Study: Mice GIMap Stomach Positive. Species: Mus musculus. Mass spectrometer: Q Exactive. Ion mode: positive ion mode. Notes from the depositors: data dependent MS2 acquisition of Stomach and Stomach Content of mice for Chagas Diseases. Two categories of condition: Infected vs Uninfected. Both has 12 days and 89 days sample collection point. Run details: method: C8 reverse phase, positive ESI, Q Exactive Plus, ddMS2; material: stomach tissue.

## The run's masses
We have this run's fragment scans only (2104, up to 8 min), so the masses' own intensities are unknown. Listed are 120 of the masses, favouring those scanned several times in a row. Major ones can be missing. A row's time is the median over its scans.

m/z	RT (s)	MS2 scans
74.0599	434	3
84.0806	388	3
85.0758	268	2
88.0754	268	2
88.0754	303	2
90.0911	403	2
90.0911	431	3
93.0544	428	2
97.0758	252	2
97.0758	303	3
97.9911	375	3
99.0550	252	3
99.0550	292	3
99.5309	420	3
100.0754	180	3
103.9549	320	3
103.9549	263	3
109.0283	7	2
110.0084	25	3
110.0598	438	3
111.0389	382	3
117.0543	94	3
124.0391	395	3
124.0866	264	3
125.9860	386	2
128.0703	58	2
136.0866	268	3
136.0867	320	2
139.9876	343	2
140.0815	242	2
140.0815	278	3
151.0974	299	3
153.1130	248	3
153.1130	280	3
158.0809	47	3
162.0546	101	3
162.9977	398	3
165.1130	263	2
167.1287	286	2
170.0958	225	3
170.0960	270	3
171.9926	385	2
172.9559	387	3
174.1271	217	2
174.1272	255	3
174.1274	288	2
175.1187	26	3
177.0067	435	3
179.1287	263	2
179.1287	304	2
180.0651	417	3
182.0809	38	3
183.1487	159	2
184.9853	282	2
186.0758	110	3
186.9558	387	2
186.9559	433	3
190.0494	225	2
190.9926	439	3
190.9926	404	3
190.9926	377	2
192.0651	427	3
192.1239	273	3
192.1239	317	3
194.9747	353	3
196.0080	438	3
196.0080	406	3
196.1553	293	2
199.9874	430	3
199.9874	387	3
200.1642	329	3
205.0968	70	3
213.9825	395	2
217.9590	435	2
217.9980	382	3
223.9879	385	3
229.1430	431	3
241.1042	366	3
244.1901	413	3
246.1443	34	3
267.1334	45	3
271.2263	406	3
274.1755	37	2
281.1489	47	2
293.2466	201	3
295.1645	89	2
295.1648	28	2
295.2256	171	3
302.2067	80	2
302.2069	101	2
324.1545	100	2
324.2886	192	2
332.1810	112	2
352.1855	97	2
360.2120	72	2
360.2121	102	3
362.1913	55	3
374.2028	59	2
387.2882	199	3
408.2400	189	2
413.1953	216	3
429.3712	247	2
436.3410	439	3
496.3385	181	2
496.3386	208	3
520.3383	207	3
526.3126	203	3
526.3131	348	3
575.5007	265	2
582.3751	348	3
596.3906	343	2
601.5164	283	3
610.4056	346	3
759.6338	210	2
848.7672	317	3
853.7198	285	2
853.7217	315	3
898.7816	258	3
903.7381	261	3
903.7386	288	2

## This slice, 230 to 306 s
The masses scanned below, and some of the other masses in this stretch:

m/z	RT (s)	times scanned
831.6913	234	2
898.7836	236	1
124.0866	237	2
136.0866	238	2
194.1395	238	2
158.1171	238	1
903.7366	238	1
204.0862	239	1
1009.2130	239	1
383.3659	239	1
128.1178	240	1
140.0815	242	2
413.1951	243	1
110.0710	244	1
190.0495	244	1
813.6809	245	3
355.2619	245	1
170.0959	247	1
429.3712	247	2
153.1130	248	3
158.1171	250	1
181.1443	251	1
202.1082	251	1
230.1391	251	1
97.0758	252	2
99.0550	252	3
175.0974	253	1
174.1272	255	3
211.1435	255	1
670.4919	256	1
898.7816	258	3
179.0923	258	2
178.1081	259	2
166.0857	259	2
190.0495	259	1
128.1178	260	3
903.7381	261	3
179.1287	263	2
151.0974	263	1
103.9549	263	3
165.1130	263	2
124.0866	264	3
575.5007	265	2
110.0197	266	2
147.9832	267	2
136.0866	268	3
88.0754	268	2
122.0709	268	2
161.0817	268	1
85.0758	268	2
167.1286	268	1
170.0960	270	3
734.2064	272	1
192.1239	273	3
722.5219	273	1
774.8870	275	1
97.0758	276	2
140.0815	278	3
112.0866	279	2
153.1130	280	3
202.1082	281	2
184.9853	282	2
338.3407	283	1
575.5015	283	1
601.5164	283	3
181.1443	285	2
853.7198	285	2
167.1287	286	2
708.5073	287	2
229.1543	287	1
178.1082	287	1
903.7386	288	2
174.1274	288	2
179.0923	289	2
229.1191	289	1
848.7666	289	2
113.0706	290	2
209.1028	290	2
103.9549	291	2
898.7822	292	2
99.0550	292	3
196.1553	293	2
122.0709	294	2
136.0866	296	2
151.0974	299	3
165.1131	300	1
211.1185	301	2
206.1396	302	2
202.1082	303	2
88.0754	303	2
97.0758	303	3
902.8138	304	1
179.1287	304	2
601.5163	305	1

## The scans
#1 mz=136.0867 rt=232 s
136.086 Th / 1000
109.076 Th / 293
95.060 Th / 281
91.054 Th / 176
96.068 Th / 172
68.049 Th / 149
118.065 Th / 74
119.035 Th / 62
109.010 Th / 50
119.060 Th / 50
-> Ion formula C7H10N3+; adduct and structure open. Estimated probability 1.00.
Fragment ions:
- m/z 136.086 C7H10N3+ (precursor)
- m/z 119.060 C7H7N2+ (NH3 lost)
- m/z 109.076 C6H9N2+ (HCN lost)
- m/z 95.060 C5H7N2+ (C2H3N lost)
- m/z 68.049 C4H6N+ (C3H4N2 lost)

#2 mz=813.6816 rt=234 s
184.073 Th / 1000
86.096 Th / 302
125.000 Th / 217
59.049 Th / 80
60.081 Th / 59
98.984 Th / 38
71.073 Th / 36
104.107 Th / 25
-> sphingomyelin; SM 42:2;O2; C47H93N2O6P; [M+H]+.
Fragment ions:
- m/z 184.073 C5H15NO4P+
- m/z 125.000 C2H6O4P+
- m/z 86.096 C5H12N+
- m/z 60.081 C3H10N+
- m/z 59.049 C3H7O+

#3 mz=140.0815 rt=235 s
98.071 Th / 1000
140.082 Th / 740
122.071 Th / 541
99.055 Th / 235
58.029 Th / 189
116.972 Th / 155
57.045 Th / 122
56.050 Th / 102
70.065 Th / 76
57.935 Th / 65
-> Ion formula C6H10N3O+; adduct and structure open. Estimated probability 0.99.
Fragment ions:
- m/z 140.082 C6H10N3O+ (precursor)
- m/z 122.071 C6H8N3+ (H2O lost)
- m/z 99.055 C4H7N2O+ (C2H3N lost)
- m/z 98.071 C4H8N3+ (C2H2O lost)
- m/z 70.065 C4H8N+ (C2H2N2O lost)
- m/z 58.029 C2H4NO+ (C4H6N2 lost)
- m/z 57.045 C2H5N2+ (C4H5NO lost)
- m/z 56.050 C3H6N+ (C3H4N2O lost)

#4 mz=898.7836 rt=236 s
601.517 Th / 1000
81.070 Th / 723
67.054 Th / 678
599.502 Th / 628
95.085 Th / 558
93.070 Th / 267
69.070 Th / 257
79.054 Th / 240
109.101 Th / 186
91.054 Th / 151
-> [M+NH4]+ of TG 54:5, C57H100O6 (rule-based lipid annotation).
Fragment ions:
- m/z 601.517 C39H69O4+
- m/z 599.502 C39H67O4+
- m/z 109.101 C8H13+
- m/z 95.085 C7H11+
- m/z 93.070 C7H9+
- m/z 91.054 C7H7+
- m/z 81.070 C6H9+
- m/z 79.054 C6H7+
- m/z 69.070 C5H9+
- m/z 67.054 C5H7+

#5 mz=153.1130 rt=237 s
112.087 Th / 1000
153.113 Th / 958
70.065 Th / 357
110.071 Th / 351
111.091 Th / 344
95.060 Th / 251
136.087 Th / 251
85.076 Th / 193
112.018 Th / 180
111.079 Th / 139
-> Ion formula C7H13N4+; adduct and structure open. Estimated probability 1.00.
Fragment ions:
- m/z 153.113 C7H13N4+ (precursor)
- m/z 136.087 C7H10N3+ (NH3 lost)
- m/z 112.087 C5H10N3+ (C2H3N lost)
- m/z 111.091 C6H11N2+ (CH2N2 lost)
- m/z 110.071 C5H8N3+ (C2H5N lost)
- m/z 95.060 C5H7N2+ (C2H6N2 lost)
- m/z 85.076 C4H9N2+ (C3H4N2 lost)
- m/z 70.065 C4H8N+ (C3H5N3 lost)

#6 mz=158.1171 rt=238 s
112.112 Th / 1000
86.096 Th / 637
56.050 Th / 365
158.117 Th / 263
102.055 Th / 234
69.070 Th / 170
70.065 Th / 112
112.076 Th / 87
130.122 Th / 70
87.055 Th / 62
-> Ion C8H16NO2+, likely [M+H]+ of C8H15NO2; structure open. Estimated probability 0.88. Likely class: Carboxylic acids and derivatives.
Fragment ions:
- m/z 158.117 C8H16NO2+ (precursor)
- m/z 130.122 C7H16NO+ (CO lost)
- m/z 112.112 C7H14N+ (CH2O2 lost)
- m/z 112.076 C6H10NO+ (C2H6O lost)
- m/z 102.055 C4H8NO2+ (C4H8 lost)
- m/z 86.096 C5H12N+ (C3H4O2 lost)
- m/z 70.065 C4H8N+ (C4H8O2 lost)
- m/z 69.070 C5H9+ (C3H7NO2 lost)
- m/z 56.050 C3H6N+
Chance of each structure for C8H15NO2 [M+H]+:
- 2-(ethenylamino)-4-methylpentanoic acid, C=CNC(CC(C)C)C(=O)O (13%)
- 2-methyl-4-(2-methylpropyl)-1,3-oxazolidin-5-one, CC(C)CC1NC(C)OC1=O (4%)
- not listed (83%)

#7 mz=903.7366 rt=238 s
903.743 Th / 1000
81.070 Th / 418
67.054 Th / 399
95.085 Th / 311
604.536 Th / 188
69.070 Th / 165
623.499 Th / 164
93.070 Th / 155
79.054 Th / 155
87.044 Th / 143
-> Comes out with scan 4, and the two masses fit one molecule, C57H100O6, as [M+NH4]+ there and [M+Na]+ here. The ion is then C57H100NaO6+.
Fragment ions:
- m/z 903.743 C57H100NaO6+ (precursor)
- m/z 623.499 C39H68NaO4+
- m/z 95.085 C7H11+
- m/z 93.070 C7H9+
- m/z 87.044 C4H7O2+
- m/z 81.070 C6H9+
- m/z 79.054 C6H7+
- m/z 69.070 C5H9+
- m/z 67.054 C5H7+

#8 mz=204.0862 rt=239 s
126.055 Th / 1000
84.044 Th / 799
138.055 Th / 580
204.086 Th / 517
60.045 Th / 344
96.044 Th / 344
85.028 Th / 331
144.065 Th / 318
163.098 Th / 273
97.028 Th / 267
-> Ion formula C8H14NO5+; adduct and structure open. Estimated probability 1.00.
Fragment ions:
- m/z 204.086 C8H14NO5+ (precursor)
- m/z 144.065 C6H10NO3+ (C2H4O2 lost)
- m/z 138.055 C7H8NO2+
- m/z 126.055 C6H8NO2+ (C2H6O3 lost)
- m/z 97.028 C5H5O2+
- m/z 96.044 C5H6NO+
- m/z 85.028 C4H5O2+
- m/z 84.044 C4H6NO+
- m/z 60.045 C2H6NO+

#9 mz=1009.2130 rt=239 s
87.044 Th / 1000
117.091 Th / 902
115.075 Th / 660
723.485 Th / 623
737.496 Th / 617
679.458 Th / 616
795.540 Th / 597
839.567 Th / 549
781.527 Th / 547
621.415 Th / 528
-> Low-mass fragments fit 117.091 C6H13O2+, 115.075 C6H11O2+, 87.044 C4H7O2+.

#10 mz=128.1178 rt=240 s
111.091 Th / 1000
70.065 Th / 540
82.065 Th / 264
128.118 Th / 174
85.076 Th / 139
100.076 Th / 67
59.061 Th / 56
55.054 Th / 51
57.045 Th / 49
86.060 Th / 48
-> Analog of 2-(Piperazin-1-yl)ethanamine (NCCN1CCNCC1); mass difference -2.0157, -H2. (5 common, 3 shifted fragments) Ion C6H14N3+, neutral C6H13N3. The formula is firmer than the structure.
Fragment ions:
- m/z 128.118 C6H14N3+ (precursor)
- m/z 111.091 C6H11N2+ (NH3 lost)
- m/z 85.076 C4H9N2+ (C2H5N lost)
- m/z 82.065 C5H8N+ (CH6N2 lost)
- m/z 70.065 C4H8N+ (C2H6N2 lost)

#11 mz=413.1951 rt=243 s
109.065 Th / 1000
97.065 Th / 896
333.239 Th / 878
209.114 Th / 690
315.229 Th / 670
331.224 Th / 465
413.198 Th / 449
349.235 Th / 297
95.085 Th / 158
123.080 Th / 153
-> Best ion formula, uncertain: C19H34NaO6S+. Estimated probability 0.74.
Fragment ions:
- m/z 413.198 C19H34NaO6S+ (precursor)
- m/z 349.235 C19H34NaO4+ (O2S lost)
- m/z 333.239 C19H34NaO3+ (SO3 lost)
- m/z 331.224 C19H32NaO3+ (H2O3S lost)
- m/z 315.229 C19H32NaO2+ (H2O4S lost)
- m/z 209.114 C10H18NaO3+
- m/z 123.080 C8H11O+
- m/z 109.065 C7H9O+
- m/z 97.065 C6H9O+
- m/z 95.085 C7H11+

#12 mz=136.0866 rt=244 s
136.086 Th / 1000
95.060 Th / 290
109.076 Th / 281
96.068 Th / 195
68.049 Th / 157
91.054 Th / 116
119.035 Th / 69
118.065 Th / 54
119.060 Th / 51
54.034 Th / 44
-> Ion formula C7H10N3+; adduct and structure open. Estimated probability 1.00.
Fragment ions:
- m/z 136.086 C7H10N3+ (precursor)
- m/z 119.060 C7H7N2+ (NH3 lost)
- m/z 109.076 C6H9N2+ (HCN lost)
- m/z 95.060 C5H7N2+ (C2H3N lost)
- m/z 68.049 C4H6N+ (C3H4N2 lost)
- m/z 54.034 C3H4N+ (C4H6N2 lost)

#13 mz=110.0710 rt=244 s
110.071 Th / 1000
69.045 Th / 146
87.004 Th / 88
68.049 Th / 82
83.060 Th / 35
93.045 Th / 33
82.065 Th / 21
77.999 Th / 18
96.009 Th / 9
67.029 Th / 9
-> Ion formula C5H8N3+; adduct and structure open. Estimated probability 1.00.
Fragment ions:
- m/z 110.071 C5H8N3+ (precursor)
- m/z 93.045 C5H5N2+ (NH3 lost)
- m/z 83.060 C4H7N2+ (HCN lost)
- m/z 69.045 C3H5N2+ (C2H3N lost)
- m/z 68.049 C4H6N+ (CH2N2 lost)
- m/z 67.029 C3H3N2+ (C2H5N lost)

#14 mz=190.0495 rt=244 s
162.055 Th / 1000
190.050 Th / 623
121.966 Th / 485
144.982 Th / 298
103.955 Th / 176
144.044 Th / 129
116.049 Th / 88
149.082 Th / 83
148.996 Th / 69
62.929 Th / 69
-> Ion C10H8NO3+, likely [M+H]+ of C10H7NO3; structure open. Estimated probability 0.97.
Fragment ions:
- m/z 190.050 C10H8NO3+ (precursor)
- m/z 162.055 C9H8NO2+ (CO lost)
- m/z 144.044 C9H6NO+ (CH2O2 lost)
- m/z 116.049 C8H6N+ (C2H2O3 lost)
Chance of each structure for C10H7NO3 [M+H]+:
- Kynurenic acid, O=C(O)c1cc(=O)c2ccccc2[nH]1 (26%)
- 8-hydroxy-2-quinolinecarboxylic acid, O=C(O)c1ccc2cccc(O)c2n1 (13%)
- not listed (61%)

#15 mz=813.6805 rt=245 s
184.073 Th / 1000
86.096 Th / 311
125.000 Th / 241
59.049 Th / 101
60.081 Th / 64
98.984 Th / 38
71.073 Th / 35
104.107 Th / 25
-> Level 3: SM 42:2;O2 | C47H93N2O6P | [M+H]+.
Fragment ions:
- m/z 184.073 C5H15NO4P+
- m/z 125.000 C2H6O4P+
- m/z 86.096 C5H12N+
- m/z 60.081 C3H10N+
- m/z 59.049 C3H7O+

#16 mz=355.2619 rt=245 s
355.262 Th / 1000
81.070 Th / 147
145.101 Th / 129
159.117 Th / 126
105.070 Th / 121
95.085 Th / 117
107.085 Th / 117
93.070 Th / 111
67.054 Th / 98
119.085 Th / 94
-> Ion formula C24H35O2+; adduct and structure open. Estimated probability 1.00. Likely class: Steroids and steroid derivatives.
Fragment ions:
- m/z 355.262 C24H35O2+ (precursor)
- m/z 159.117 C12H15+
- m/z 145.101 C11H13+
- m/z 119.085 C9H11+
- m/z 107.085 C8H11+
- m/z 105.070 C8H9+
- m/z 95.085 C7H11+
- m/z 93.070 C7H9+
- m/z 81.070 C6H9+
- m/z 67.054 C5H7+

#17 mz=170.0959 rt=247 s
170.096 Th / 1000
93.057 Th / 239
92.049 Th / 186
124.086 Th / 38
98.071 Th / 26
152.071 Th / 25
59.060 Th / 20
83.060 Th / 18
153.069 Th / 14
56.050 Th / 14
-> Ion formula C12H12N+; adduct and structure open. Estimated probability 1.00.
Fragment ions:
- m/z 170.096 C12H12N+ (precursor)
- m/z 153.069 C12H9+ (NH3 lost)
- m/z 93.057 C6H7N+•
- m/z 92.049 C6H6N+ (C6H6 lost)
- m/z 56.050 C3H6N+

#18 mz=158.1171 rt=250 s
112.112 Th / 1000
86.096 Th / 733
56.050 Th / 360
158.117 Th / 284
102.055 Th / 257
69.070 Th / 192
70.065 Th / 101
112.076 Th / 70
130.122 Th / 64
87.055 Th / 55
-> Ion C8H16NO2+, likely [M+H]+ of C8H15NO2; structure open. Estimated probability 0.88. Likely class: Carboxylic acids and derivatives.
Fragment ions:
- m/z 158.117 C8H16NO2+ (precursor)
- m/z 130.122 C7H16NO+ (CO lost)
- m/z 112.112 C7H14N+ (CH2O2 lost)
- m/z 112.076 C6H10NO+ (C2H6O lost)
- m/z 102.055 C4H8NO2+ (C4H8 lost)
- m/z 86.096 C5H12N+ (C3H4O2 lost)
- m/z 70.065 C4H8N+ (C4H8O2 lost)
- m/z 69.070 C5H9+ (C3H7NO2 lost)
- m/z 56.050 C3H6N+
Chance of each structure for C8H15NO2 [M+H]+:
- 2-(ethenylamino)-4-methylpentanoic acid, C=CNC(CC(C)C)C(=O)O (13%)
- 2-methyl-4-(2-methylpropyl)-1,3-oxazolidin-5-one, CC(C)CC1NC(C)OC1=O (4%)
- not listed (83%)

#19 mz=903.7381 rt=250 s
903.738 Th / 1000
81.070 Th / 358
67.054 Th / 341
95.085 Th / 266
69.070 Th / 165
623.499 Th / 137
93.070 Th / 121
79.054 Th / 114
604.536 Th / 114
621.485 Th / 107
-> Ion C57H100NaO6+, likely [M+Na]+ of C57H100O6; structure open. Estimated probability 0.92. Likely class: Glycerolipids.
Fragment ions:
- m/z 903.738 C57H100NaO6+ (precursor)
- m/z 623.499 C39H68NaO4+
- m/z 95.085 C7H11+
- m/z 93.070 C7H9+
- m/z 81.070 C6H9+
- m/z 79.054 C6H7+
- m/z 69.070 C5H9+
- m/z 67.054 C5H7+

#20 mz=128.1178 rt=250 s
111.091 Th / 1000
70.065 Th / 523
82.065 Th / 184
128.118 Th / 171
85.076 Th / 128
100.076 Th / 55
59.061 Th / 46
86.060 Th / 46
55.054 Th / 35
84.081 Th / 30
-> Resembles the [M+H]+ spectrum of 2-(Piperazin-1-yl)ethanamine (NCCN1CCNCC1, m/z 130.1339); the precursor differs by -H2. 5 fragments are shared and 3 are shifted. Likely C6H13N3, observed as [M+H]+. The formula is firmer than the structure.
Fragment ions:
- m/z 128.118 C6H14N3+ (precursor)
- m/z 111.091 C6H11N2+ (NH3 lost)
- m/z 85.076 C4H9N2+ (C2H5N lost)
- m/z 84.081 C5H10N+ (CH4N2 lost)
- m/z 82.065 C5H8N+ (CH6N2 lost)
- m/z 70.065 C4H8N+ (C2H6N2 lost)

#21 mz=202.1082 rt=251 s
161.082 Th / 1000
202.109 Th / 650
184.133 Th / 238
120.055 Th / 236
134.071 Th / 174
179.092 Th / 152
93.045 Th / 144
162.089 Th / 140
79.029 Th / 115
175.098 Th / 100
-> Ion formula C10H12N5+; adduct and structure open. Estimated probability 0.99.
Fragment ions:
- m/z 202.109 C10H12N5+ (precursor)
- m/z 175.098 C9H11N4+ (HCN lost)
- m/z 162.089 C8H10N4+•
- m/z 161.082 C8H9N4+ (C2H3N lost)
- m/z 134.071 C7H8N3+ (C3H4N2 lost)
- m/z 120.055 C6H6N3+ (C4H6N2 lost)
- m/z 93.045 C5H5N2+
- m/z 79.029 C4H3N2+

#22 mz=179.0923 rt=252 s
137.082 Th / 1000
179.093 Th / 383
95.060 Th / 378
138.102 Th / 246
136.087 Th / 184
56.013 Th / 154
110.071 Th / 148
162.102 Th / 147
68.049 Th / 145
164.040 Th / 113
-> Ion formula C8H11N4O+; adduct and structure open. Estimated probability 0.97.
Fragment ions:
- m/z 179.093 C8H11N4O+ (precursor)
- m/z 137.082 C6H9N4+ (C2H2O lost)
- m/z 136.087 C7H10N3+ (HNCO lost)
- m/z 110.071 C5H8N3+ (C3H3NO lost)
- m/z 95.060 C5H7N2+ (C3H4N2O lost)
- m/z 68.049 C4H6N+
- m/z 56.013 C2H2NO+

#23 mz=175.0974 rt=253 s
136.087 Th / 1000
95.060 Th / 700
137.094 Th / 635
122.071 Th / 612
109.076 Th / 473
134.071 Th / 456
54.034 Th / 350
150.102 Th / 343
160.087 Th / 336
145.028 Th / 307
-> Ion formula C9H11N4+; adduct and structure open. This scan alone may not settle the call. Estimated probability 0.97.
Fragment ions:
- m/z 136.087 C7H10N3+ (C2HN lost)
- m/z 134.071 C7H8N3+ (C2H3N lost)
- m/z 122.071 C6H8N3+ (C3H3N lost)
- m/z 109.076 C6H9N2+ (C3H2N2 lost)
- m/z 95.060 C5H7N2+ (C4H4N2 lost)
- m/z 54.034 C3H4N+

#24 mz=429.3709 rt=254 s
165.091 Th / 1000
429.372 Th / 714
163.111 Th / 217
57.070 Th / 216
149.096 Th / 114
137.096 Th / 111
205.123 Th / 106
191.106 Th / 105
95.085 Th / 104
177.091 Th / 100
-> Ion formula C29H49O2+; adduct and structure open. Estimated probability 0.98.
Fragment ions:
- m/z 429.372 C29H49O2+ (precursor)
- m/z 205.123 C13H17O2+
- m/z 191.106 C12H15O2+
- m/z 177.091 C11H13O2+
- m/z 165.091 C10H13O2+
- m/z 163.111 C11H15O+
- m/z 149.096 C10H13O+
- m/z 137.096 C9H13O+
- m/z 95.085 C7H11+
- m/z 57.070 C4H9+
Chance of each structure for C29H48O2 [M+H]+:
- Cc1c(C)c2c(c(C)c1O)CCC(C)(C=CCC(C)CCCC(C)CCCC(C)C)O2 (26%)
- not listed (74%)

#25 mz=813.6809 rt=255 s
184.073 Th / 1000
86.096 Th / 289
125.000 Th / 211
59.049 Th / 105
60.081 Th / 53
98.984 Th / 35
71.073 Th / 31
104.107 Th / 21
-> SM 42:2;O2, C47H93N2O6P, [M+H]+; sphingomyelin by its class-specific fragments.
Fragment ions:
- m/z 184.073 C5H15NO4P+
- m/z 125.000 C2H6O4P+
- m/z 86.096 C5H12N+
- m/z 60.081 C3H10N+
- m/z 59.049 C3H7O+

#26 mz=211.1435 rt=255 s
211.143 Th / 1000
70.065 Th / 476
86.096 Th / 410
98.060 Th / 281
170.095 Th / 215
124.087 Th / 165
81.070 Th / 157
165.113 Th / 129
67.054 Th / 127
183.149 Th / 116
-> Ion C11H19N2O2+, likely [M+H]+ of C11H18N2O2; structure open. Estimated probability 0.85.
Fragment ions:
- m/z 211.143 C11H19N2O2+ (precursor)
- m/z 183.149 C10H19N2O+ (CO lost)
- m/z 98.060 C5H8NO+
- m/z 86.096 C5H12N+
- m/z 81.070 C6H9+
- m/z 70.065 C4H8N+
- m/z 67.054 C5H7+
Chance of each structure for C11H18N2O2 [M+H]+:
- Cyclo(proline-leucine), CC(C)CC1NC(=O)C2CCCN2C1=O (26%)
- not listed (74%)

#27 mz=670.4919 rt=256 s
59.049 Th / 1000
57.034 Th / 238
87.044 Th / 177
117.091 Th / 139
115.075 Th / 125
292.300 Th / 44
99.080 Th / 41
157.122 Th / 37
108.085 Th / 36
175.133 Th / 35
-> Low-mass fragments fit 117.091 C6H13O2+, 115.075 C6H11O2+, 87.044 C4H7O2+, 59.049 C3H7O+, 57.034 C3H5O+.

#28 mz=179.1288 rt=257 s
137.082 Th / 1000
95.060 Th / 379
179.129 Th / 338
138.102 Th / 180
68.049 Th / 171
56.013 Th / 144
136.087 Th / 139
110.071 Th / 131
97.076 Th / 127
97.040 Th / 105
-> Ion formula C9H15N4+; adduct and structure open. Estimated probability 1.00.
Fragment ions:
- m/z 179.129 C9H15N4+ (precursor)
- m/z 138.102 C7H12N3+ (C2H3N lost)
- m/z 137.082 C6H9N4+ (C3H6 lost)
- m/z 136.087 C7H10N3+ (C2H5N lost)
- m/z 110.071 C5H8N3+ (C4H7N lost)
- m/z 97.076 C5H9N2+ (C4H6N2 lost)
- m/z 95.060 C5H7N2+ (C4H8N2 lost)
- m/z 68.049 C4H6N+

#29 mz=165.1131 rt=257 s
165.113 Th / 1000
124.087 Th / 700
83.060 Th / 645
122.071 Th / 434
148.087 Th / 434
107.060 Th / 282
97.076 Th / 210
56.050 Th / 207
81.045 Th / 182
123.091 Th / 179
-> Ion formula C8H13N4+; adduct and structure open. Estimated probability 1.00.
Fragment ions:
- m/z 165.113 C8H13N4+ (precursor)
- m/z 148.087 C8H10N3+ (NH3 lost)
- m/z 124.087 C6H10N3+ (C2H3N lost)
- m/z 123.091 C7H11N2+ (CH2N2 lost)
- m/z 122.071 C6H8N3+ (C2H5N lost)
- m/z 107.060 C6H7N2+ (C2H6N2 lost)
- m/z 97.076 C5H9N2+ (C3H4N2 lost)
- m/z 83.060 C4H7N2+ (C4H6N2 lost)
- m/z 81.045 C4H5N2+ (C4H8N2 lost)
- m/z 56.050 C3H6N+

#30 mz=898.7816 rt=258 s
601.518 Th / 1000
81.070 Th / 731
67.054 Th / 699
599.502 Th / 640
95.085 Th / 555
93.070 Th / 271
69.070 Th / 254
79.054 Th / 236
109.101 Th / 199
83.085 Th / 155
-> Elutes with scan 19, and together they fit one molecule, C57H100O6, as [M+Na]+ there and [M+NH4]+ here. [M+NH4]+ of TG 54:5, C57H100O6 (rule-based lipid annotation).
Fragment ions:
- m/z 601.518 C39H69O4+
- m/z 599.502 C39H67O4+
- m/z 109.101 C8H13+
- m/z 95.085 C7H11+
- m/z 93.070 C7H9+
- m/z 83.085 C6H11+
- m/z 81.070 C6H9+
- m/z 79.054 C6H7+
- m/z 69.070 C5H9+
- m/z 67.054 C5H7+

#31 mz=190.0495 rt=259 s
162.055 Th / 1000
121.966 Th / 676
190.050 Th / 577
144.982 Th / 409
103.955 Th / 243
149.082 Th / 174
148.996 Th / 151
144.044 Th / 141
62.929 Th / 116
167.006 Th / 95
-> Ion C10H8NO3+, likely [M+H]+ of C10H7NO3; structure open.

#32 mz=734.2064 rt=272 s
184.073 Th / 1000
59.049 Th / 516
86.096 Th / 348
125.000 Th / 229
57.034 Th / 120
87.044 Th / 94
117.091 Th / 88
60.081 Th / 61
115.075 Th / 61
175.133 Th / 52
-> Low-mass fragments fit 117.091 C6H13O2+, 115.075 C6H11O2+, 87.044 C4H7O2+, 86.096 C5H12N+, 60.081 C3H10N+, 59.049 C3H7O+, 57.034 C3H5O+.

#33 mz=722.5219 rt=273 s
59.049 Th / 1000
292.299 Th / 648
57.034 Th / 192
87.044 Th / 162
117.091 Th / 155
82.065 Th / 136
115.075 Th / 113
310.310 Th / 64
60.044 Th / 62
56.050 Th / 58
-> Low-mass fragments fit 117.091 C6H13O2+, 115.075 C6H11O2+, 87.044 C4H7O2+, 82.065 C5H8N+, 60.044 C2H6NO+, 59.049 C3H7O+, 57.034 C3H5O+, 56.050 C3H6N+.

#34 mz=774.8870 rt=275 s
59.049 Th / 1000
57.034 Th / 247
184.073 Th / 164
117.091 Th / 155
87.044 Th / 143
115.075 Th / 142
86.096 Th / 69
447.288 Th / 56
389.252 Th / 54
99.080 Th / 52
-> Low-mass fragments fit 117.091 C6H13O2+, 115.075 C6H11O2+, 99.080 C6H11O+, 87.044 C4H7O2+, 86.096 C5H12N+, 59.049 C3H7O+, 57.034 C3H5O+.

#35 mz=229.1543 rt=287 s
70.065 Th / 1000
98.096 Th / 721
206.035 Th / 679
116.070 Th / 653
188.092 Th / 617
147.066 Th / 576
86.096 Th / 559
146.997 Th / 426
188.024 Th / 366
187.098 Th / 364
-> Best ion formula, uncertain: C11H21N2O3+.

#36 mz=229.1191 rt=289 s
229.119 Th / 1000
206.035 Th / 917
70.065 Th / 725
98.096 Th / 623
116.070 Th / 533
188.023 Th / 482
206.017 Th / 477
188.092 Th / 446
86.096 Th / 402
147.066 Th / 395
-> Best ion formula, uncertain: C11H13N6+. This spectrum alone may not be enough to confirm it.

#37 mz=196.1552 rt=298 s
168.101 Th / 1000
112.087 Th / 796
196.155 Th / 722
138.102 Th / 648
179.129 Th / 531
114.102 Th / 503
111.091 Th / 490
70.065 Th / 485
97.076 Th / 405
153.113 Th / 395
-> Ion formula C9H18N5+; adduct and structure open. Estimated probability 0.98.
Fragment ions:
- m/z 196.155 C9H18N5+ (precursor)
- m/z 179.129 C9H15N4+ (NH3 lost)
- m/z 153.113 C7H13N4+ (C2H5N lost)
- m/z 138.102 C7H12N3+ (C2H6N2 lost)
- m/z 114.102 C5H12N3+ (C4H6N2 lost)
- m/z 112.087 C5H10N3+ (C4H8N2 lost)
- m/z 111.091 C6H11N2+ (C3H7N3 lost)
- m/z 97.076 C5H9N2+ (C4H9N3 lost)
- m/z 70.065 C4H8N+

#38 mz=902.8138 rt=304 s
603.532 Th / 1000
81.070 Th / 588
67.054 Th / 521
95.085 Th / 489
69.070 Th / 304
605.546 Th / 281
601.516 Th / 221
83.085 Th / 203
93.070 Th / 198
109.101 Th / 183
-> Lipid: TG 54:3 (C57H104O6, [M+NH4]+).
Fragment ions:
- m/z 603.532 C39H71O4+
- m/z 601.516 C39H69O4+
- m/z 109.101 C8H13+
- m/z 95.085 C7H11+
- m/z 93.070 C7H9+
- m/z 83.085 C6H11+
- m/z 81.070 C6H9+
- m/z 69.070 C5H9+
- m/z 67.054 C5H7+

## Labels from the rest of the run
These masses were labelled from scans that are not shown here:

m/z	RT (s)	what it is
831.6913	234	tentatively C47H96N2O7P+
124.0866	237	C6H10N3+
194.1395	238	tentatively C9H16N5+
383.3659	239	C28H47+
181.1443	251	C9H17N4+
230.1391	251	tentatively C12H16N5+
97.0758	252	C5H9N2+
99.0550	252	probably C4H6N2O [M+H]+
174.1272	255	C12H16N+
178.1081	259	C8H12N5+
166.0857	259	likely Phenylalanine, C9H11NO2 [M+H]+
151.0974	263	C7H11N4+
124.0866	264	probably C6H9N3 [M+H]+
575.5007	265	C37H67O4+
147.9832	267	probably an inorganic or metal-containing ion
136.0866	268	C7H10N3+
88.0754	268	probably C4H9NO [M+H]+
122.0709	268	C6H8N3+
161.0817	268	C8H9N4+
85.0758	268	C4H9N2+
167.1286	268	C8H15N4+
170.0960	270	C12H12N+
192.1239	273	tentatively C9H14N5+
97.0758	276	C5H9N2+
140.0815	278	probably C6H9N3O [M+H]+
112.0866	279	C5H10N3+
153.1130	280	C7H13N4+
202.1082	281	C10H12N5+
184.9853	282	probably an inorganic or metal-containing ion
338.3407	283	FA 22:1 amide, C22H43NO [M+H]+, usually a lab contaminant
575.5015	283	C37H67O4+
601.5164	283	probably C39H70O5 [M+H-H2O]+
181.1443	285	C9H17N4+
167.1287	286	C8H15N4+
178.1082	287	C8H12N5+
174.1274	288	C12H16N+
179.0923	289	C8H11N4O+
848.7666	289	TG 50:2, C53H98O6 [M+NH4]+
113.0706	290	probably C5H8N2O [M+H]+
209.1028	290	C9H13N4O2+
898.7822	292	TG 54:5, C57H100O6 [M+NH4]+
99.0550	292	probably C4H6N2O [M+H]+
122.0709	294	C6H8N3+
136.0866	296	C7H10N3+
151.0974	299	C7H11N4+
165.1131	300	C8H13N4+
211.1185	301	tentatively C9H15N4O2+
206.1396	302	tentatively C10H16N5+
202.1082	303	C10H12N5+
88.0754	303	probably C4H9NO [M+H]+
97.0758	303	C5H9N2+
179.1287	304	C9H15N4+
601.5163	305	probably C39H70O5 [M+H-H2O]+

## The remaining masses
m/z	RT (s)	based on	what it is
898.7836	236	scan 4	TG 54:5, C57H100O6 [M+NH4]+
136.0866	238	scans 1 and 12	C7H10N3+
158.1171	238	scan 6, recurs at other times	probably C8H15NO2 [M+H]+ (perhaps background, or a peak's tail)
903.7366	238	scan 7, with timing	probably [M+Na]+ of the molecule that gives 898.7836 (TG 54:5)
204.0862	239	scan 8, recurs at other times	C8H14NO5+ (perhaps background, or a peak's tail)
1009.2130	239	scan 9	unknown
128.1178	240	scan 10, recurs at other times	C6H14N3+ (perhaps background, or a peak's tail)
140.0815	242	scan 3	C6H10N3O+
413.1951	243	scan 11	tentatively C19H34NaO6S+
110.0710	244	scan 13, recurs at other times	C5H8N3+ (perhaps background, or a peak's tail)
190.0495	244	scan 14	probably C10H7NO3 [M+H]+
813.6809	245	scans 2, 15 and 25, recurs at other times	SM 42:2;O2, C47H93N2O6P [M+H]+ (perhaps background, or a peak's tail)
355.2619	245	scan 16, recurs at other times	C24H35O2+ (perhaps background, or a peak's tail)
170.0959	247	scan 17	C12H12N+
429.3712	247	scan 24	C29H49O2+
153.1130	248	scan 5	C7H13N4+
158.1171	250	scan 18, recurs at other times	probably C8H15NO2 [M+H]+ (perhaps background, or a peak's tail)
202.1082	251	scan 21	C10H12N5+
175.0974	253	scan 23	probably C9H11N4+
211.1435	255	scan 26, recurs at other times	probably C11H18N2O2 [M+H]+ (perhaps background, or a peak's tail)
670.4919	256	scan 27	unknown
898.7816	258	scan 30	TG 54:5, C57H100O6 [M+NH4]+
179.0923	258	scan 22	C8H11N4O+
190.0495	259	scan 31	probably C10H7NO3 [M+H]+
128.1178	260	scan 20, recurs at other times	probably C6H13N3 [M+H]+ (perhaps background, or a peak's tail)
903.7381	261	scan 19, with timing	probably [M+Na]+ of the molecule that gives 898.7816 (TG 54:5)
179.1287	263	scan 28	C9H15N4+
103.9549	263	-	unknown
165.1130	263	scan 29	C8H13N4+
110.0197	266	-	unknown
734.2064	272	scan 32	unknown
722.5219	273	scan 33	unknown
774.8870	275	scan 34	unknown
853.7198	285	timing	probably [M+Na]+ of the molecule that gives 848.7666 (TG 50:2)
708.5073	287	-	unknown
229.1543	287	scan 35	tentatively C11H21N2O3+
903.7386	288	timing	probably [M+Na]+ of the molecule that gives 898.7822 (TG 54:5)
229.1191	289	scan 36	tentatively C11H13N6+
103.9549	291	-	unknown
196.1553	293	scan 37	C9H18N5+
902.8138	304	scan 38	TG 54:3, C57H104O6 [M+NH4]+

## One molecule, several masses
- At 236 s, 2 masses probably come from one molecule, TG 54:5 (C57H100O6): 898.7836 [M+NH4]+ and 903.7366 [M+Na]+.
- At 258 s, 2 masses probably come from one molecule, TG 54:5 (C57H100O6): 898.7816 [M+NH4]+ and 903.7381 [M+Na]+.
- At 289 s, 2 masses probably come from one molecule, TG 50:2 (C53H98O6): 848.7666 [M+NH4]+ and 853.7198 [M+Na]+.
- At 292 s, 2 masses probably come from one molecule, TG 54:5 (C57H100O6): 898.7822 [M+NH4]+ and 903.7386 [M+Na]+.